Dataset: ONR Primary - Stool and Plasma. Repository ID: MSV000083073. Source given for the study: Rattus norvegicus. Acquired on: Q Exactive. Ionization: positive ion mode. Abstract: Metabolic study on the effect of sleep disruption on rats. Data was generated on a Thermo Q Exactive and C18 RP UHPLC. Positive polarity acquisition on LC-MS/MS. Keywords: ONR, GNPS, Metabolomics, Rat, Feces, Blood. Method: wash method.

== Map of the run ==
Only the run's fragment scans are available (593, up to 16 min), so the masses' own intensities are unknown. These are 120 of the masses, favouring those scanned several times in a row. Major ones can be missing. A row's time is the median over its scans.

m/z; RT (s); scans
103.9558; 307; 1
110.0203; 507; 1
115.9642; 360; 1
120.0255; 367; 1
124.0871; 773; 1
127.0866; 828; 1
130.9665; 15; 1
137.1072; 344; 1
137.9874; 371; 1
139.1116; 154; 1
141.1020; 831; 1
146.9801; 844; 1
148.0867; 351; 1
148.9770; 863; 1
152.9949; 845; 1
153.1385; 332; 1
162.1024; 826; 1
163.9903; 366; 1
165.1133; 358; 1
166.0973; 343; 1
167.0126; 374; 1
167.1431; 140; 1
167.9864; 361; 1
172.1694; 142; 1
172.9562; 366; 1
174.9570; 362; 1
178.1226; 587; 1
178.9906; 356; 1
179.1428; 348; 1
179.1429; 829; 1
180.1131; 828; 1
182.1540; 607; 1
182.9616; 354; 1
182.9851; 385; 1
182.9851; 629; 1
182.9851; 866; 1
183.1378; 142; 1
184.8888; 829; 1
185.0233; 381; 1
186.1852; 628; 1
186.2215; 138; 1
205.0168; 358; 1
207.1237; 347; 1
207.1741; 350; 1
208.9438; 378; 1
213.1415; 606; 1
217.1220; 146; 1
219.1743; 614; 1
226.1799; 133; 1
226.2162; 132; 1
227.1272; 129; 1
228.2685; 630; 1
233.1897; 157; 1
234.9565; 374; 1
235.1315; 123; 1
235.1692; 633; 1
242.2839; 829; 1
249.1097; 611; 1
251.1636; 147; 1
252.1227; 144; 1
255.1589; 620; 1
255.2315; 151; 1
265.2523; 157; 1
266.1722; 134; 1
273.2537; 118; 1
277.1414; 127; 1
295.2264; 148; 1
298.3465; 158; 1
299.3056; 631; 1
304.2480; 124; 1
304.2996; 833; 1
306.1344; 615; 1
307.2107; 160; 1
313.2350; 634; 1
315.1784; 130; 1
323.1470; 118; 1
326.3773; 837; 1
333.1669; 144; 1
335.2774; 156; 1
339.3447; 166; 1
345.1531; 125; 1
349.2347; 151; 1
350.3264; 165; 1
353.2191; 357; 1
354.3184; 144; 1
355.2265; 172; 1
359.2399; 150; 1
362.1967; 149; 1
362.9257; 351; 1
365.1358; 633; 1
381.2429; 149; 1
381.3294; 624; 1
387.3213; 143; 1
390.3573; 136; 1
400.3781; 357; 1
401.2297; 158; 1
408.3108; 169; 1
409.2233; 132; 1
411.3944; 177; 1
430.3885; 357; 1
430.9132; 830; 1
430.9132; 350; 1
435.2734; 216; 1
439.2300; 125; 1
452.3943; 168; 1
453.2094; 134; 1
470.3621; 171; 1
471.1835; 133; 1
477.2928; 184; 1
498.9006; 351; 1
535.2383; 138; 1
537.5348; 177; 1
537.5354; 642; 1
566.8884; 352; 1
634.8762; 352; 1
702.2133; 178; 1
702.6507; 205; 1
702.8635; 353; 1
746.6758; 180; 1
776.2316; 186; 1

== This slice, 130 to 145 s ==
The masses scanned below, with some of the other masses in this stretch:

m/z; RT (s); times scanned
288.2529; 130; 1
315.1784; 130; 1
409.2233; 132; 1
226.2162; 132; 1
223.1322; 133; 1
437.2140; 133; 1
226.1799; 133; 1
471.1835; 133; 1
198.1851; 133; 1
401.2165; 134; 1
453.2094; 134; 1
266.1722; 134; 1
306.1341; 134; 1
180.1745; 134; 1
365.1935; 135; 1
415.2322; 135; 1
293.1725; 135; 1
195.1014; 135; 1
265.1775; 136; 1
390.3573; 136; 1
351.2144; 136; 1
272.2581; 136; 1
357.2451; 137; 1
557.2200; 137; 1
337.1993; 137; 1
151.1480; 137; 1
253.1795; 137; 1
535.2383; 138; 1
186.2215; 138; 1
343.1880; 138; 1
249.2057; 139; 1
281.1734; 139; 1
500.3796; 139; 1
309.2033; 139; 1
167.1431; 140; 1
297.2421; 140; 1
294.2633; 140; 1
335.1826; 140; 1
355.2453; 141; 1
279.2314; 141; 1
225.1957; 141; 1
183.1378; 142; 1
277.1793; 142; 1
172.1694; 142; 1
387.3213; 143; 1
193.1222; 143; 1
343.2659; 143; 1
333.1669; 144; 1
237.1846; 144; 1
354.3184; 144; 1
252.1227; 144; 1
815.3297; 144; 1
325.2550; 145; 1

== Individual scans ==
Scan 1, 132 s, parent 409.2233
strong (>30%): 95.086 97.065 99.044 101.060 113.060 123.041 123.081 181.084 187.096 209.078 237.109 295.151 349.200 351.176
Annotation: Small ions: 123.081 C8H11O+, 113.060 C6H9O2+, 101.060 C5H9O2+, 99.044 C5H7O2+, 97.065 C6H9O+, 95.086 C7H11+.

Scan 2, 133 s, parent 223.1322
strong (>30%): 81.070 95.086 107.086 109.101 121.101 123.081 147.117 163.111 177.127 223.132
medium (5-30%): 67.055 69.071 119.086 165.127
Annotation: Mass differences fit CH2O2 to 177.127, C2H4O2 to 163.111. Small ions: 165.127 C11H17O+, 123.081 C8H11O+, 121.101 C9H13+, 119.086 C9H11+, 109.101 C8H13+, 107.086 C8H11+, 95.086 C7H11+, 81.070 C6H9+, 69.071 C5H9+.

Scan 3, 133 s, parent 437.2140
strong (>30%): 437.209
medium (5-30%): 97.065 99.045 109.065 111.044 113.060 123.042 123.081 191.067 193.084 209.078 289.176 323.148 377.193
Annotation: Mass differences fit C2H4O2 to 377.193. Small ions: 123.081 C8H11O+, 113.060 C6H9O2+, 111.044 C6H7O2+, 109.065 C7H9O+, 99.045 C5H7O2+, 97.065 C6H9O+.

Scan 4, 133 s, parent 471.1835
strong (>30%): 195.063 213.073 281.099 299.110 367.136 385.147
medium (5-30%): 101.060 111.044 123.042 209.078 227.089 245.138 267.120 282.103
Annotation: Small ions: 111.044 C6H7O2+, 101.060 C5H9O2+.

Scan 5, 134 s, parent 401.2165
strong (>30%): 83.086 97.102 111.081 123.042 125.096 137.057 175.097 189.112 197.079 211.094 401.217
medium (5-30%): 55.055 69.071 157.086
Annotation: Tentative composition C20H33O8+. (p = 0.70).
Peak assignments: 401.217 = C20H33O8+ (precursor); 189.112 = C9H17O4+; 175.097 = C8H15O4+; 157.086 = C8H13O3+; 125.096 = C8H13O+; 111.081 = C7H11O+; 97.102 = C7H13+; 83.086 = C6H11+; 69.071 = C5H9+; 55.055 = C4H7+

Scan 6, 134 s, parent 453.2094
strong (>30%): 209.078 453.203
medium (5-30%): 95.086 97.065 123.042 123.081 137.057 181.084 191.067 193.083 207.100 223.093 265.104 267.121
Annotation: Small ions: 123.081 C8H11O+, 97.065 C6H9O+, 95.086 C7H11+.

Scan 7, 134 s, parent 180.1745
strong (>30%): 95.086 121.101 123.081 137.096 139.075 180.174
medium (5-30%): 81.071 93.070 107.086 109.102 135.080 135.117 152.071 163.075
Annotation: Composition C12H22N+; not identified further. May be an in-source fragment.

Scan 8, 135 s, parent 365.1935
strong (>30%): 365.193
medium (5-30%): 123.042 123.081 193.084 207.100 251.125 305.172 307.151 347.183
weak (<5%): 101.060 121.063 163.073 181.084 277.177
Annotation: Tentative composition C18H30NaO6+. (p = 0.64).
Peak assignments: 365.193 = C18H30NaO6+ (precursor); 347.183 = C18H28NaO5+ (loss of H2O); 251.125 = C12H20NaO4+; 207.100 = C10H16NaO3+; 193.084 = C9H14NaO3+; 181.084 = C8H14NaO3+; 163.073 = C8H12NaO2+; 123.081 = C8H11O+; 123.042 = C5H8NaO2+; 121.063 = C6H10NaO+; 101.060 = C5H9O2+

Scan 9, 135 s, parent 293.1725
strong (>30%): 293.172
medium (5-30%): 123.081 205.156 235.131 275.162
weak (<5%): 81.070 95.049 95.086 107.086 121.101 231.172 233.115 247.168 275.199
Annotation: Tentative composition C15H26NaO4+. This scan alone may not settle the call. (p = 0.59).
Peak assignments: 293.172 = C15H26NaO4+ (precursor); 275.162 = C15H24NaO3+ (loss of H2O); 247.168 = C14H24NaO2+ (loss of CH2O2); 235.131 = C12H20NaO3+ (loss of C3H6O); 233.115 = C12H18NaO3+ (loss of C3H8O); 231.172 = C14H24NaO+ (loss of CH2O3); 205.156 = C12H22NaO+ (loss of C3H4O3); 123.081 = C8H11O+; 121.101 = C9H13+; 107.086 = C8H11+; 95.086 = C7H11+; 95.049 = C6H7O+; 81.070 = C6H9+

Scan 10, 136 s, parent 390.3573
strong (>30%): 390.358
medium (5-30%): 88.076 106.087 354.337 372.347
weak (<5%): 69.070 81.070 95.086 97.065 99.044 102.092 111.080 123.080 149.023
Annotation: Tentative composition C22H48NO4+. (p = 0.65).
Peak assignments: 390.358 = C22H48NO4+ (precursor); 354.337 = C22H44NO2+ (loss of 2 H2O); 123.080 = C8H11O+; 111.080 = C7H11O+; 106.087 = C4H12NO2+; 102.092 = C5H12NO+; 99.044 = C5H7O2+; 97.065 = C6H9O+; 95.086 = C7H11+; 88.076 = C4H10NO+; 81.070 = C6H9+; 69.070 = C5H9+

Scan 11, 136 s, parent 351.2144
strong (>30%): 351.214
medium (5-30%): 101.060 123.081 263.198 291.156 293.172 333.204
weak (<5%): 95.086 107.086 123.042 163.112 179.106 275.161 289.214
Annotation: Mass differences fit H2O to 333.204. Small ions: 123.081 C8H11O+, 107.086 C8H11+, 101.060 C5H9O2+, 95.086 C7H11+.

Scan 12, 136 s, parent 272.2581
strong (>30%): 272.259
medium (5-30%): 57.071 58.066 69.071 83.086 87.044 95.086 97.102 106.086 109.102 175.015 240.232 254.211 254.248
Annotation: Composition C16H34NO2+; not identified further. (p = 0.97).
Peak assignments: 272.259 = C16H34NO2+ (precursor); 254.248 = C16H32NO+ (loss of H2O); 240.232 = C15H30NO+ (loss of CH4O); 109.102 = C8H13+; 97.102 = C7H13+; 95.086 = C7H11+; 87.044 = C4H7O2+; 83.086 = C6H11+; 69.071 = C5H9+; 57.071 = C4H9+

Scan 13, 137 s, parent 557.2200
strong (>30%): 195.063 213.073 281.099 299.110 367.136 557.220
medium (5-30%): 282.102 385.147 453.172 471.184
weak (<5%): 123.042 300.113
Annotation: Likely CC(O)CC(=O)OC(C)CC(=O)OC(C)CC(=O)OC(C)CC(=O)OC(C)CC(=O)OC(C)CC(=O)O (C24H38O13, [M+Na]+). (p = 0.79). Class: Carboxylic acids and derivatives.
Peak assignments: 557.220 = C24H38NaO13+ (precursor); 471.184 = C20H32NaO11+ (loss of C4H6O2); 299.110 = C12H20NaO7+; 281.099 = C12H18NaO6+; 213.073 = C8H14NaO5+; 195.063 = C8H12NaO4+; 123.042 = C5H8NaO2+
Ranked candidates for C24H38O13 [M+Na]+: CC(O)CC(=O)OC(C)CC(=O)OC(C)CC(=O)OC(C)CC(=O)OC(C)CC(=O)OC(C)CC(=O)O 79%; other 21%

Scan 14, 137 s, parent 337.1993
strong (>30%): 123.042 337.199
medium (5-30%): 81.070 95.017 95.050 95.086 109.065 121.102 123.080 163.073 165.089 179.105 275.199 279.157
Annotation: Small ions: 123.080 C8H11O+, 121.102 C9H13+, 109.065 C7H9O+, 95.086 C7H11+, 95.050 C6H7O+, 81.070 C6H9+.

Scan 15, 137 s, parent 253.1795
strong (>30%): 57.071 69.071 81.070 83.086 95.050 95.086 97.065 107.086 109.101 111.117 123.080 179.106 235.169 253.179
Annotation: Composition C15H25O3+; not identified further. (p = 0.99).
Peak assignments: 253.179 = C15H25O3+ (precursor); 235.169 = C15H23O2+ (loss of H2O); 179.106 = C11H15O2+ (loss of C4H10O); 123.080 = C8H11O+; 111.117 = C8H15+; 109.101 = C8H13+; 107.086 = C8H11+; 97.065 = C6H9O+; 95.086 = C7H11+; 95.050 = C6H7O+; 83.086 = C6H11+; 81.070 = C6H9+; 69.071 = C5H9+; 57.071 = C4H9+

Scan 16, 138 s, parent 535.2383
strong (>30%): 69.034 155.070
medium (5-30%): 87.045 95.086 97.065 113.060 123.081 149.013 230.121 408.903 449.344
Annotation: Appears at about the same time as scan 13, and the two masses fit one molecule, C24H38O13, as [M+Na]+ there and [M+H]+ here. Likely CC(O)CC(=O)OC(C)CC(=O)OC(C)CC(=O)OC(C)CC(=O)OC(C)CC(=O)OC(C)CC(=O)O (C24H38O13, [M+H]+). (p = 0.71).
Peak assignments: 155.070 = C8H11O3+; 123.081 = C8H11O+; 113.060 = C6H9O2+; 97.065 = C6H9O+; 95.086 = C7H11+; 87.045 = C4H7O2+; 69.034 = C4H5O+
Ranked candidates for C24H38O13 [M+H]+: CC(O)CC(=O)OC(C)CC(=O)OC(C)CC(=O)OC(C)CC(=O)OC(C)CC(=O)OC(C)CC(=O)O 71%; other 29%

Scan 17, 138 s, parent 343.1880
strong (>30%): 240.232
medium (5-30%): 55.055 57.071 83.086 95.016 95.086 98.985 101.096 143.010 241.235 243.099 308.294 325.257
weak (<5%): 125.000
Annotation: Tentative composition C14H32O7P+. Much of the strong signal is not assigned to this ion.

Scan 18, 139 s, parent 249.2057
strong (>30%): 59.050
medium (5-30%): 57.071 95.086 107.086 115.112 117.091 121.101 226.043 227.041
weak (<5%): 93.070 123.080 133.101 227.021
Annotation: Ion C13H29O4+, likely [M+H]+ of C13H28O4; structure open. (p = 0.94). Class: Organooxygen compounds.
Peak assignments: 133.101 = C10H13+; 123.080 = C8H11O+; 121.101 = C9H13+; 117.091 = C6H13O2+; 115.112 = C7H15O+; 107.086 = C8H11+; 95.086 = C7H11+; 93.070 = C7H9+; 59.050 = C3H7O+; 57.071 = C4H9+
Ranked candidates for C13H28O4 [M+H]+: 2-[2-(2-butoxypropoxy)propoxy]propan-1-ol, CCCCOC(C)COC(C)COC(C)CO 6%; 3-[3-(3-butoxypropoxy)propoxy]propan-1-ol, CCCCOCCCOCCCOCCCO 6%; other 88%

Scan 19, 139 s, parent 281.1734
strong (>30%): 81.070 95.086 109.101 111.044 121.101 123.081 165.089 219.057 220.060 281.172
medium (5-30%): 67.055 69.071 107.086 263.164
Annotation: Mass differences fit H2O to 263.164. Small ions: 123.081 C8H11O+, 121.101 C9H13+, 111.044 C6H7O2+, 109.101 C8H13+, 107.086 C8H11+, 95.086 C7H11+, 81.070 C6H9+.

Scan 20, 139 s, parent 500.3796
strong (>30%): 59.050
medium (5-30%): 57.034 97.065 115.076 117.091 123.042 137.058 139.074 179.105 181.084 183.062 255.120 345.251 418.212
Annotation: Tentative composition C24H54NO9+. This spectrum alone may not be enough to confirm it. (p = 0.56).
Peak assignments: 117.091 = C6H13O2+; 115.076 = C6H11O2+; 97.065 = C6H9O+; 59.050 = C3H7O+; 57.034 = C3H5O+
Ranked candidates for C24H50O9 [M+NH4]+: PPG (8), CC(O)COC(C)COC(C)COC(C)COC(C)COC(C)COC(C)COC(C)CO 46%; other 54%

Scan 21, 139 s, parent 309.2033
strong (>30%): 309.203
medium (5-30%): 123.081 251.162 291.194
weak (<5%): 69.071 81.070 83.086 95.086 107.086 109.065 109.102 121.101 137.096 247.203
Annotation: Tentative composition C16H30NaO4+. Another ion of the same compound would help confirm this. (p = 0.72).
Peak assignments: 309.203 = C16H30NaO4+ (precursor); 291.194 = C16H28NaO3+ (loss of H2O); 251.162 = C13H24NaO3+ (loss of C3H6O); 137.096 = C9H13O+; 123.081 = C8H11O+; 121.101 = C9H13+; 109.102 = C8H13+; 109.065 = C7H9O+; 107.086 = C8H11+; 95.086 = C7H11+; 83.086 = C6H11+; 81.070 = C6H9+; 69.071 = C5H9+

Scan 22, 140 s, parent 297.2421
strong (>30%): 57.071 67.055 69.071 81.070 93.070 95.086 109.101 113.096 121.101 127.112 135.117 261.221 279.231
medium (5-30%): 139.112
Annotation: Composition C18H33O3+; not identified further. (p = 1.00).
Peak assignments: 261.221 = C18H29O+ (loss of 2 H2O); 139.112 = C9H15O+; 135.117 = C10H15+; 127.112 = C8H15O+; 121.101 = C9H13+; 113.096 = C7H13O+; 109.101 = C8H13+; 95.086 = C7H11+; 93.070 = C7H9+; 81.070 = C6H9+; 69.071 = C5H9+; 67.055 = C5H7+; 57.071 = C4H9+

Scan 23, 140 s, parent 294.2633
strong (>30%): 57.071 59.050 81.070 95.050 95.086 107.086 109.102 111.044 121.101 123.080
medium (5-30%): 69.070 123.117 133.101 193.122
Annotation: Ion C15H36NO4+, likely [M+NH4]+ of C15H32O4; structure open. (p = 0.77).
Peak assignments: 133.101 = C10H13+; 123.117 = C9H15+; 123.080 = C8H11O+; 121.101 = C9H13+; 109.102 = C8H13+; 107.086 = C8H11+; 95.086 = C7H11+; 95.050 = C6H7O+; 81.070 = C6H9+; 69.070 = C5H9+; 59.050 = C3H7O+; 57.071 = C4H9+

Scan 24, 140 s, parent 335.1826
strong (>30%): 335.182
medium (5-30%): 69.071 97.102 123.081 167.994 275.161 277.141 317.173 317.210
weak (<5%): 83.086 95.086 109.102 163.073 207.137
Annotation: Tentative composition C17H28NaO5+. (p = 0.68).
Peak assignments: 335.182 = C17H28NaO5+ (precursor); 317.173 = C17H26NaO4+ (loss of H2O); 277.141 = C14H22NaO4+ (loss of C3H6O); 163.073 = C8H12NaO2+; 123.081 = C8H11O+; 109.102 = C8H13+; 97.102 = C7H13+; 95.086 = C7H11+; 83.086 = C6H11+; 69.071 = C5H9+
Ranked candidates for C17H28O5 [M+Na]+: Arteether, CCOC1OC2OC3(C)CCC4C(C)CCC(C1C)C24OO3 26%; other 74%

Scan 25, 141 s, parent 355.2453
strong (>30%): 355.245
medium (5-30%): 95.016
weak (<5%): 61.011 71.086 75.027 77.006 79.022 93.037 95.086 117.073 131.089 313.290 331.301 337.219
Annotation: Small ions: 95.086 C7H11+.

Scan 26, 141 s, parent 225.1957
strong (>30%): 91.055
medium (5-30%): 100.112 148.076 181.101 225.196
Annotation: Ion C13H25N2O+, likely [M+H]+ of C13H24N2O; structure open. (p = 0.82).
Peak assignments: 225.196 = C13H25N2O+ (precursor); 100.112 = C6H14N+; 91.055 = C7H7+
Ranked candidates for C13H24N2O [M+H]+: Dicyclohexylurea, O=C(NC1CCCCC1)NC1CCCCC1 25%; other 75%

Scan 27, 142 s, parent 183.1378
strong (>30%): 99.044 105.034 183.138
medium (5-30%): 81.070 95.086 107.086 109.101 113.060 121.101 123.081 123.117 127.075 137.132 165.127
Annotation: Ion C11H19O2+, likely [M+H]+ of C11H18O2; structure open. (p = 0.84).
Peak assignments: 183.138 = C11H19O2+ (precursor); 165.127 = C11H17O+ (loss of H2O); 137.132 = C10H17+ (loss of CH2O2); 127.075 = C7H11O2+ (loss of C4H8); 123.117 = C9H15+ (loss of C2H4O2); 123.081 = C8H11O+ (loss of C3H8O); 121.101 = C9H13+ (loss of C2H6O2); 113.060 = C6H9O2+ (loss of C5H10); 109.101 = C8H13+ (loss of C3H6O2); 107.086 = C8H11+ (loss of C3H8O2); 99.044 = C5H7O2+ (loss of C6H12); 95.086 = C7H11+ (loss of C4H8O2); 81.070 = C6H9+

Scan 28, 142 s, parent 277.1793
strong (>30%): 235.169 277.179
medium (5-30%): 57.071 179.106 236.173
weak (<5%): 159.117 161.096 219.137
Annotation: Ion C17H25O3+, likely [M+H]+ of C17H24O3; structure open. (p = 0.84).
Peak assignments: 277.179 = C17H25O3+ (precursor); 235.169 = C15H23O2+ (loss of C2H2O); 219.137 = C14H19O2+ (loss of C3H6O); 179.106 = C11H15O2+ (loss of C6H10O); 161.096 = C11H13O+; 159.117 = C12H15+; 57.071 = C4H9+
Ranked candidates for C17H24O3 [M+H]+: (2,6-ditert-butyl-4-formylphenyl) acetate, CC(=O)Oc1c(C(C)(C)C)cc(C=O)cc1C(C)(C)C 10%; (3,6-ditert-butyl-2-formylphenyl) acetate, CC(=O)Oc1c(C(C)(C)C)ccc(C(C)(C)C)c1C=O 4%; C=C1C(C2C(CCC(C)=O)C2(C)C)=CCC1OC(C)=O 4%; other 82%

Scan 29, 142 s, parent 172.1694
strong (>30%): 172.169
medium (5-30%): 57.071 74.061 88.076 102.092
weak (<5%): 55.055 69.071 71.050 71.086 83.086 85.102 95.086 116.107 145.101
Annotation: Likely Decanamide, CCCCCCCCCC(N)=O (C10H21NO, [M+H]+). (p = 0.73). Class: Fatty Acyls.
Peak assignments: 172.169 = C10H22NO+ (precursor); 116.107 = C6H14NO+ (loss of C4H8); 102.092 = C5H12NO+ (loss of C5H10); 95.086 = C7H11+; 88.076 = C4H10NO+ (loss of C6H12); 85.102 = C6H13+ (loss of C4H9NO); 83.086 = C6H11+ (loss of C4H11NO); 74.061 = C3H8NO+ (loss of C7H14); 71.086 = C5H11+; 71.050 = C4H7O+; 69.071 = C5H9+; 57.071 = C4H9+; 55.055 = C4H7+
Ranked candidates for C10H21NO [M+H]+: Decanamide, CCCCCCCCCC(N)=O 73%; other 27%

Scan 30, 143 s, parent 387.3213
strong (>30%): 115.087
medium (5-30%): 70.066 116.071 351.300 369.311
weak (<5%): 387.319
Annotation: Likely 3-hydroxyhexadecanoyl ornithine, CCCCCCCCCCCCCC(O)CC(=O)NC(CCCN)C(=O)O or a close isomer (C21H42N2O4, [M+H]+). (p = 0.72). Class: Carboxylic acids and derivatives.
Peak assignments: 387.319 = C21H43N2O4+ (precursor); 369.311 = C21H41N2O3+ (loss of H2O); 116.071 = C5H10NO2+; 115.087 = C5H11N2O+; 70.066 = C4H8N+
Ranked candidates for C21H42N2O4 [M+H]+: 3-hydroxyhexadecanoyl ornithine, CCCCCCCCCCCCCC(O)CC(=O)NC(CCCN)C(=O)O 45%; other 55%

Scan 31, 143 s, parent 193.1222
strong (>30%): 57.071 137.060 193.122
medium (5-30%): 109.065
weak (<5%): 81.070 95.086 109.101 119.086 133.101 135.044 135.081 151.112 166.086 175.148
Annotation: Ion C12H17O2+, likely [M+H]+ of C12H16O2; structure open. (p = 0.73).
Peak assignments: 193.122 = C12H17O2+ (precursor); 151.112 = C10H15O+ (loss of C2H2O); 137.060 = C8H9O2+ (loss of C4H8); 135.081 = C9H11O+ (loss of C3H6O); 135.044 = C8H7O2+ (loss of C4H10); 133.101 = C10H13+ (loss of C2H4O2); 119.086 = C9H11+ (loss of C3H6O2); 109.101 = C8H13+ (loss of C4H4O2); 109.065 = C7H9O+ (loss of C5H8O); 95.086 = C7H11+ (loss of C5H6O2); 81.070 = C6H9+; 57.071 = C4H9+

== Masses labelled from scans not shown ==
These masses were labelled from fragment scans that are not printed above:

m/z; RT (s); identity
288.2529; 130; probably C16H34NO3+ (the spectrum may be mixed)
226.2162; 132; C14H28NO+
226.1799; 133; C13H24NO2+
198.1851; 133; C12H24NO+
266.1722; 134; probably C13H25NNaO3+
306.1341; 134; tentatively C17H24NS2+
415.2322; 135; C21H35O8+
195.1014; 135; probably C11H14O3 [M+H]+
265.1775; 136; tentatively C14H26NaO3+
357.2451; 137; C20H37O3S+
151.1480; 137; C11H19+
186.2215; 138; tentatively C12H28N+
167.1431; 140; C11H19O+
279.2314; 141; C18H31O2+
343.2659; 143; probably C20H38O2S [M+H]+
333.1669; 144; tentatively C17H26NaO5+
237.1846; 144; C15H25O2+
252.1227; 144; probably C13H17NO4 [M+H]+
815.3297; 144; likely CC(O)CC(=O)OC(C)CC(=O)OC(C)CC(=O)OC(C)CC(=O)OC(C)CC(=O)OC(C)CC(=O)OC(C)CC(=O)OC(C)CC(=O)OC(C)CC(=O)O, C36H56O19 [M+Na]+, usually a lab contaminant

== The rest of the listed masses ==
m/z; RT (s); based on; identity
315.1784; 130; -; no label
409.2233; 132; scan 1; no label
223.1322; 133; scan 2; no label
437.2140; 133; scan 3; no label
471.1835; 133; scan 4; no label
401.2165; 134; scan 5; tentatively C20H33O8+
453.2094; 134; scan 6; no label
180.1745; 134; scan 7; probably C12H22N+
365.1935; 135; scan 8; tentatively C18H30NaO6+
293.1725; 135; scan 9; tentatively C15H26NaO4+
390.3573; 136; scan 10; tentatively C22H48NO4+
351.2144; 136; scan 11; no label
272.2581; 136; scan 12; C16H34NO2+
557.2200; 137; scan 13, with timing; probably [M+Na]+ of the molecule that gives 535.2383 (C24H38O13), usually a lab contaminant
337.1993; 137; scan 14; no label
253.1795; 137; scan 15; C15H25O3+
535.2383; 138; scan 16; likely CC(O)CC(=O)OC(C)CC(=O)OC(C)CC(=O)OC(C)CC(=O)OC(C)CC(=O)OC(C)CC(=O)O, C24H38O13 [M+H]+, usually a lab contaminant
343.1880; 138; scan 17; tentatively C14H32O7P+ (the spectrum may be mixed)
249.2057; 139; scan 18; probably C13H28O4 [M+H]+
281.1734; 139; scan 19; no label
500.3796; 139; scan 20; tentatively C24H54NO9+
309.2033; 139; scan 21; tentatively C16H30NaO4+
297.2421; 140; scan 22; C18H33O3+
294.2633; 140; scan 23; probably C15H32O4 [M+NH4]+
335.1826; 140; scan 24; tentatively C17H28NaO5+
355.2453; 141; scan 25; no label
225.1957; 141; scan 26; probably C13H24N2O [M+H]+
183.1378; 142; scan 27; probably C11H18O2 [M+H]+
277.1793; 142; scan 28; probably C17H24O3 [M+H]+
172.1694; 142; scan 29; likely Decanamide, C10H21NO [M+H]+
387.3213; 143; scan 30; likely 3-hydroxyhexadecanoyl ornithine or an isomer, C21H42N2O4 [M+H]+
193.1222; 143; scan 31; probably C12H16O2 [M+H]+
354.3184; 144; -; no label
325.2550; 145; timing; probably [M+H-H2O]+ of the molecule that gives 343.2659 (C20H38O2S)

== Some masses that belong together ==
- At 138 s, 2 masses probably come from one molecule, likely CC(O)CC(=O)OC(C)CC(=O)OC(C)CC(=O)OC(C)CC(=O)OC(C)CC(=O)OC(C)CC(=O)O (C24H38O13), usually a lab contaminant: 535.2383 [M+H]+ and 557.2200 [M+Na]+.
- At 143 s, 2 masses probably come from one molecule, C20H38O2S: 343.2659 [M+H]+ and 325.2550 [M+H-H2O]+.